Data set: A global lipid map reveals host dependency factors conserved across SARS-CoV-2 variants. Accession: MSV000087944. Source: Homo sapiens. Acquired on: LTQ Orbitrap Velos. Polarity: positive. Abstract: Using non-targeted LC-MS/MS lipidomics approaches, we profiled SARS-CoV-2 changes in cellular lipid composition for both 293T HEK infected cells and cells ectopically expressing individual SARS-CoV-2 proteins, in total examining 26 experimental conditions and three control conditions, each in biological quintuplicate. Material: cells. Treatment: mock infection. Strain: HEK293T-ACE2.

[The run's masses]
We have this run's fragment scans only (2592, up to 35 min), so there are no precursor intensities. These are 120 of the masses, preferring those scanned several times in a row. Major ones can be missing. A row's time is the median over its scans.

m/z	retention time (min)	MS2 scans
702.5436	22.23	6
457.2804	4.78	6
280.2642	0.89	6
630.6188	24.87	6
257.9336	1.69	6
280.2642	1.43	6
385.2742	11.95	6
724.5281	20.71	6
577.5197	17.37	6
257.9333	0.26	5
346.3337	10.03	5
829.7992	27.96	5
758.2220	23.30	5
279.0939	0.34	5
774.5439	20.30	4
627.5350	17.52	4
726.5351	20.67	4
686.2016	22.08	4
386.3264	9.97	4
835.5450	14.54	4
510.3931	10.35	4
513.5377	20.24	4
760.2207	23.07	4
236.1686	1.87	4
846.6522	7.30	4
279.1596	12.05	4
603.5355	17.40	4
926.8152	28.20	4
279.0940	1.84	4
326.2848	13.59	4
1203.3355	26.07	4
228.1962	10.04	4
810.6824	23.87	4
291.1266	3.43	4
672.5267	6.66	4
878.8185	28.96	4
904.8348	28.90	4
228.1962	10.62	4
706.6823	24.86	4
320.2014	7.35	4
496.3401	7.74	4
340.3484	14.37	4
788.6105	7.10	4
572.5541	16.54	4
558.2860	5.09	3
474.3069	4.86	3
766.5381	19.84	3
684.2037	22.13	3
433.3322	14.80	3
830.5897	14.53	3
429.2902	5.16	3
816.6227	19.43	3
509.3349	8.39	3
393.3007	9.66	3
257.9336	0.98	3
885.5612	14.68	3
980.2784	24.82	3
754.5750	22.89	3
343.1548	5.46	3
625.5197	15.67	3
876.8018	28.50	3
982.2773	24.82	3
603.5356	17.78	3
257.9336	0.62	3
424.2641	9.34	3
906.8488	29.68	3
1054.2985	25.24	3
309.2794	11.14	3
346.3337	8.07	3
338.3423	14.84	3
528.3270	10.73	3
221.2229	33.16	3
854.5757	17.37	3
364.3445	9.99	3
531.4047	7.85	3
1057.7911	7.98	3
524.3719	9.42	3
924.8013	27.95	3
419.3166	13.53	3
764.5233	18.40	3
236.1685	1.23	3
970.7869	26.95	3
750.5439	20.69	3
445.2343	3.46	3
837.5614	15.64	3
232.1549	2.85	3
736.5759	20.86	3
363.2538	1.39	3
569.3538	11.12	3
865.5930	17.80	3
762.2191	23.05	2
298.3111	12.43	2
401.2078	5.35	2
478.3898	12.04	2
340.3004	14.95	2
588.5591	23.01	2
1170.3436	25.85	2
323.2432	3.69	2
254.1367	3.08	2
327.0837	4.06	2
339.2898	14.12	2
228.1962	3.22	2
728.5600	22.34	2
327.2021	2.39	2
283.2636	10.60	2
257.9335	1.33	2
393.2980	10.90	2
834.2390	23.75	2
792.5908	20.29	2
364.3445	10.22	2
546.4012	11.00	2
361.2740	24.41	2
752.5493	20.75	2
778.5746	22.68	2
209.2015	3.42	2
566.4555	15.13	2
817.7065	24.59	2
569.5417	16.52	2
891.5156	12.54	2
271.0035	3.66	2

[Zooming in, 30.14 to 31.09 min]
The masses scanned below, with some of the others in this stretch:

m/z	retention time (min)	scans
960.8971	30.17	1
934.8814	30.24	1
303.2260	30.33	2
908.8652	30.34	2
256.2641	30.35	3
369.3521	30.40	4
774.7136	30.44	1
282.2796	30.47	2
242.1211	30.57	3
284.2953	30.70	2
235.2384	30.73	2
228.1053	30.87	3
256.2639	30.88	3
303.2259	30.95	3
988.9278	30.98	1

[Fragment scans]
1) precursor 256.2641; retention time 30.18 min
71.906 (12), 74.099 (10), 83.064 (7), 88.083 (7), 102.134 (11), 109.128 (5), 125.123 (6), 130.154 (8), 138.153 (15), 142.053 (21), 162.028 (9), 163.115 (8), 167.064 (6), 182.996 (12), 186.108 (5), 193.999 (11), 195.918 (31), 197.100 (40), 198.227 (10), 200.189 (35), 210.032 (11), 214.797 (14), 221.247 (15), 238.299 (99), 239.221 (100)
Best ion formula, uncertain: C16H34NO+. This scan alone may not settle the call. Much of the strong signal is not assigned to this ion.

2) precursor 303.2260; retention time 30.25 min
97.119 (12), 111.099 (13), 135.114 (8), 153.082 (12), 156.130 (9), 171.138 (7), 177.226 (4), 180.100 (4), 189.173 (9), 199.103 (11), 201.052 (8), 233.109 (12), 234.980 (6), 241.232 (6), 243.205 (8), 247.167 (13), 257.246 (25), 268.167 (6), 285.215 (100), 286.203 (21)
Best ion formula, uncertain: C13H32N2NaO4+. This ion alone may not settle the call.

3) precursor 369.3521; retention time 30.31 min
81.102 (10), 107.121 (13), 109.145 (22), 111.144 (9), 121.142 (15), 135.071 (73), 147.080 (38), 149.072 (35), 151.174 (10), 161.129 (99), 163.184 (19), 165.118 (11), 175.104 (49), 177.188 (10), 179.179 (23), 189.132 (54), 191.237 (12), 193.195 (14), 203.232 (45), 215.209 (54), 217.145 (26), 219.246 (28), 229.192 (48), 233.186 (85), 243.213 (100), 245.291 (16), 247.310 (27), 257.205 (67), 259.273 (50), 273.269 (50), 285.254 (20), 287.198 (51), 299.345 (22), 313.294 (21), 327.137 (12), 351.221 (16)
Ion formula C27H45+; adduct and structure open. This scan alone may not settle the call. Much of the strong signal is not assigned to this ion.

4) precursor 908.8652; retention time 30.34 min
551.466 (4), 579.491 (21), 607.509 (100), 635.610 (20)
Ion formula C57H114NO6+; adduct and structure open. Much of the strong signal is not assigned to this ion.

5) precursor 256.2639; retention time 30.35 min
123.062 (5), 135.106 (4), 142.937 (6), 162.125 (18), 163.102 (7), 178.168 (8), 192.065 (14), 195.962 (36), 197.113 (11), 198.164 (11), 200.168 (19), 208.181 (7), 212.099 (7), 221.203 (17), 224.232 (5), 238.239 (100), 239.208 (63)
Best ion formula, uncertain: C16H34NO+. This scan alone may not settle the call. Much of the strong signal is not assigned to this ion.

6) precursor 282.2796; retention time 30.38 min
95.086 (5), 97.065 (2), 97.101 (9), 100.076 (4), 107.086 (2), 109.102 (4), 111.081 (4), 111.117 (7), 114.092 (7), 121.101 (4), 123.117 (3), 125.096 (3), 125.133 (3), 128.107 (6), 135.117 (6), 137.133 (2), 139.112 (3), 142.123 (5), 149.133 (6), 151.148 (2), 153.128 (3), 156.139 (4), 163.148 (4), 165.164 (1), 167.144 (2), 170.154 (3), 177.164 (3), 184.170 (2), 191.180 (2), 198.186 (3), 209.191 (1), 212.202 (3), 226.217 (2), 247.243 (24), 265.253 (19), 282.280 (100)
Tentatively the lipid FA 18:1 amide (C18H35NO, [M+H]+).
Annotated peaks: 282.280 C18H36NO+ (precursor) | 265.253 C18H33O+ loss of NH3 | 247.243 C18H31+ loss of H2O + NH3 | 226.217 C14H28NO+ loss of C4H8 | 212.202 C13H26NO+ loss of C5H10 | 209.191 C14H25O+ loss of C4H11N | 198.186 C12H24NO+ loss of C6H12 | 184.170 C11H22NO+ loss of C7H14 | 170.154 C10H20NO+ loss of C8H16 | 167.144 C11H19O+ loss of C7H17N | 165.164 C12H21+ loss of C6H15NO | 156.139 C9H18NO+ loss of C9H18 | 153.128 C10H17O+ loss of C8H19N | 151.148 C11H19+ loss of C7H17NO | 149.133 C11H17+ | 142.123 C8H16NO+ loss of C10H20 | 139.112 C9H15O+ loss of C9H21N | 137.133 C10H17+ loss of C8H19NO | 135.117 C10H15+ | 128.107 C7H14NO+ loss of C11H22 | 125.133 C9H17+ loss of C9H19NO | 125.096 C8H13O+ loss of C10H23N | 123.117 C9H15+ loss of C9H21NO | 121.101 C9H13+ | 114.092 C6H12NO+ loss of C12H24 | 111.117 C8H15+ loss of C10H21NO | 111.081 C7H11O+ loss of C11H25N | 109.102 C8H13+ loss of C10H23NO | 107.086 C8H11+ | 100.076 C5H10NO+ loss of C13H26 | 97.101 C7H13+ loss of C11H23NO | 97.065 C6H9O+ loss of C12H27N | 95.086 C7H11+ loss of C11H25NO

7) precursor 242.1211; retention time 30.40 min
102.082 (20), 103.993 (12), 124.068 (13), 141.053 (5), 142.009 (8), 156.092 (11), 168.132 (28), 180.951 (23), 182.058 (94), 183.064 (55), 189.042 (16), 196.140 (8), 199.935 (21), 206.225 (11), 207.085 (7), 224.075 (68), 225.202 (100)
Best ion formula, uncertain: C12H20NO2S+. This scan alone may not settle the call. Much of the strong signal is not assigned to this ion.

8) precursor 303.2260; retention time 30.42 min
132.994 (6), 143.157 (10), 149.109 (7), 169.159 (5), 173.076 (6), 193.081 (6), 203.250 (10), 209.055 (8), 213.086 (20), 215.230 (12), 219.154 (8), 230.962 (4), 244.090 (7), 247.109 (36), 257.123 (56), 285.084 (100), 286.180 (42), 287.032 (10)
Best ion formula, uncertain: C13H32N2NaO4+. This ion alone may not settle the call. Much of the strong signal is not assigned to this ion.

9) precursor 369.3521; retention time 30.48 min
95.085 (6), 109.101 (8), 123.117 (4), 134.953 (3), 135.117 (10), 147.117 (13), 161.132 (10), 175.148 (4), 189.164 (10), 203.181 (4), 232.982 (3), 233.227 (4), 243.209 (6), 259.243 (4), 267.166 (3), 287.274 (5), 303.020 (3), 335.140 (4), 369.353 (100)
Tentatively Cholesterol, CC(C)CCCC(C)C1CCC2C3CC=C4CC(O)CCC4(C)C3CCC12C or a related isomer (C27H46O, [M+H-H2O]+). Likely class: Steroids and steroid derivatives.
Candidates, with the chance of each: CCCCCCC(C)C1CCC2C3CC=C4CC(O)CCC4(C)C3CCC12C as [M+H-H2O]+: 7% | Cholesterol, CC(C)CCCC(C)C1CCC2C3CC=C4CC(O)CCC4(C)C3CCC12C as [M+H-H2O]+: 7% | 5-beta-cholestan-3-beta,6-beta-diol, CC(C)CCCC(C)C1CCC2C3CC(O)C4CC(O)CCC4(C)C3CCC12C as [M+H-2H2O]+: 4% | 5beta-cholestane-3alpha,7alpha-diol, CC(C)CCCC(C)C1CCC2C3C(O)CC4CC(O)CCC4(C)C3CCC12C as [M+H-2H2O]+: 3% | CC(C)=CCCC(C)C1CCC2C3CC=C4CCCCC4(C)C3CCC12C as [M+H]+: 3% | none of these: 76%
Annotated peaks: 369.353 C27H45+ (precursor) | 287.274 C21H35+ loss of C6H10 | 259.243 C19H31+ loss of C8H14 | 233.227 C17H29+ loss of C10H16 | 203.181 C15H23+ loss of C12H22 | 189.164 C14H21+ loss of C13H24 | 175.148 C13H19+ loss of C14H26 | 161.132 C12H17+ | 147.117 C11H15+ | 135.117 C10H15+ | 123.117 C9H15+ | 109.101 C8H13+ | 95.085 C7H11+

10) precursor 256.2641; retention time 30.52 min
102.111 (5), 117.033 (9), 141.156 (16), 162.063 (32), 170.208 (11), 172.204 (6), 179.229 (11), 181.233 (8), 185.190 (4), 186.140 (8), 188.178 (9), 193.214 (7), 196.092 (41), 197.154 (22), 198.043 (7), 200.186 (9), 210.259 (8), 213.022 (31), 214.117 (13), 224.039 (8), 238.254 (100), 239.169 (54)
Best ion formula, uncertain: C16H34NO+. Much of the strong signal is not assigned to this ion.

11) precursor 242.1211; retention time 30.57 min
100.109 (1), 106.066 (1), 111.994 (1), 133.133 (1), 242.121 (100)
Best ion formula, uncertain: C12H20NO2S+. This scan alone may not settle the call.

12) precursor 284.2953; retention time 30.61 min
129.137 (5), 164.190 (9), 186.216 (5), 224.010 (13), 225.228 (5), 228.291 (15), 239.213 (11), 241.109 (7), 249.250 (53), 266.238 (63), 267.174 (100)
Best ion formula, uncertain: C18H38NO+. Much of the strong signal is not assigned to this ion.

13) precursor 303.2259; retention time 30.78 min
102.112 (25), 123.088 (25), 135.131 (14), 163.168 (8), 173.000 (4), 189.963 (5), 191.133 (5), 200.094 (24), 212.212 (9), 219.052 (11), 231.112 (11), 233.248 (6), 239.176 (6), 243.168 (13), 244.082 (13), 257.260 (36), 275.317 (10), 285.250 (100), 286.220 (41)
Best ion formula, uncertain: C13H32N2NaO4+. This ion alone may not settle the call. Much of the strong signal is not assigned to this ion.

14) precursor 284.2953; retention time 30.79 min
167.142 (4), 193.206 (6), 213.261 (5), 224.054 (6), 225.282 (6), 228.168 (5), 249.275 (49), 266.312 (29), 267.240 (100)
Best ion formula, uncertain: C18H38NO+. Much of the strong signal is not assigned to this ion.

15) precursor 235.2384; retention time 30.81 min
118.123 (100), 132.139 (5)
Best ion formula, uncertain: C12H31N2O2+.
Annotated peaks: 132.139 C7H18NO+ loss of C5H13NO | 118.123 C6H16NO+ loss of C6H15NO

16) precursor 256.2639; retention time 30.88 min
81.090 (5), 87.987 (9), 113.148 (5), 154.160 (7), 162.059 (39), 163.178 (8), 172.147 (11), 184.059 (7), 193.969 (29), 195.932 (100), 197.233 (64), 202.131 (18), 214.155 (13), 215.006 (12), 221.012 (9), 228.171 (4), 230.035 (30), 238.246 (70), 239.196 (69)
Ion formula C16H34NO+; adduct and structure open. This scan alone may not settle the call. Much of the strong signal is not assigned to this ion.

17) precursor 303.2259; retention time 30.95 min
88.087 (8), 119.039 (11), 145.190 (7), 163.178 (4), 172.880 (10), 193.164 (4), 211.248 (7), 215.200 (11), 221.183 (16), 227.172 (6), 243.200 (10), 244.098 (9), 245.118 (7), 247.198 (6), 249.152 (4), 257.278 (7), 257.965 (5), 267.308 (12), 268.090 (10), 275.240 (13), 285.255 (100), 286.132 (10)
Best ion formula, uncertain: C13H32N2NaO4+. This ion alone may not settle the call. Much of the strong signal is not assigned to this ion.

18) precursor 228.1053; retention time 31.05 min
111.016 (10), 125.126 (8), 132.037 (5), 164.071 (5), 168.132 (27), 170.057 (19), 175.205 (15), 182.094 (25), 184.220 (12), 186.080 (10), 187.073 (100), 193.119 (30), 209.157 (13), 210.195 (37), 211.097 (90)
Best ion formula, uncertain: C11H18NO2S+. This scan alone may not settle the call. Much of the strong signal is not assigned to this ion.

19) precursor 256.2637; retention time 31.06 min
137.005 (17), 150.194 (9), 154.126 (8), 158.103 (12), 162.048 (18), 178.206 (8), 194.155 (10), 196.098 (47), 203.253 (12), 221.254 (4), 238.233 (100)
Best ion formula, uncertain: C16H34NO+. This scan alone may not settle the call. Much of the strong signal is not assigned to this ion.

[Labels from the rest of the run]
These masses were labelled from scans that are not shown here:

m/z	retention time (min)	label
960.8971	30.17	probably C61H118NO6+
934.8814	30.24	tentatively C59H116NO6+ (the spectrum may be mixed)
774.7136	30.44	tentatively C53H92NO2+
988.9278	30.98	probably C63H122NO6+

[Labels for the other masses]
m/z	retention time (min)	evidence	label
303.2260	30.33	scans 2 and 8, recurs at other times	tentatively C13H32N2NaO4+ (perhaps background, or a peak's tail)
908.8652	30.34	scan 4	probably C57H114NO6+ (the spectrum may be mixed)
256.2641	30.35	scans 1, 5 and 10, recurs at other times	tentatively C16H34NO+ (the spectrum may be mixed) (perhaps background, or a peak's tail)
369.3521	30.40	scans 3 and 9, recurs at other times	tentatively Cholesterol or an isomer, C27H46O [M+H-H2O]+ (perhaps background, or a peak's tail)
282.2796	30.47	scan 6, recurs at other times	tentatively FA 18:1 amide, C18H35NO [M+H]+, usually a lab contaminant (perhaps background, or a peak's tail)
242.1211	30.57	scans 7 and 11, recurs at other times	tentatively C12H20NO2S+ (the spectrum may be mixed) (perhaps background, or a peak's tail)
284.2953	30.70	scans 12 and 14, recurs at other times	tentatively C18H38NO+ (the spectrum may be mixed) (perhaps background, or a peak's tail)
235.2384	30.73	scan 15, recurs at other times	tentatively C12H31N2O2+ (perhaps background, or a peak's tail)
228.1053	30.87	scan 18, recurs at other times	tentatively C11H18NO2S+ (the spectrum may be mixed) (perhaps background, or a peak's tail)
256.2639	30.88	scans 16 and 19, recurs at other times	probably C16H34NO+ (the spectrum may be mixed) (perhaps background, or a peak's tail)
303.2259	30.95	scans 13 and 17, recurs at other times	tentatively C13H32N2NaO4+ (the spectrum may be mixed) (perhaps background, or a peak's tail)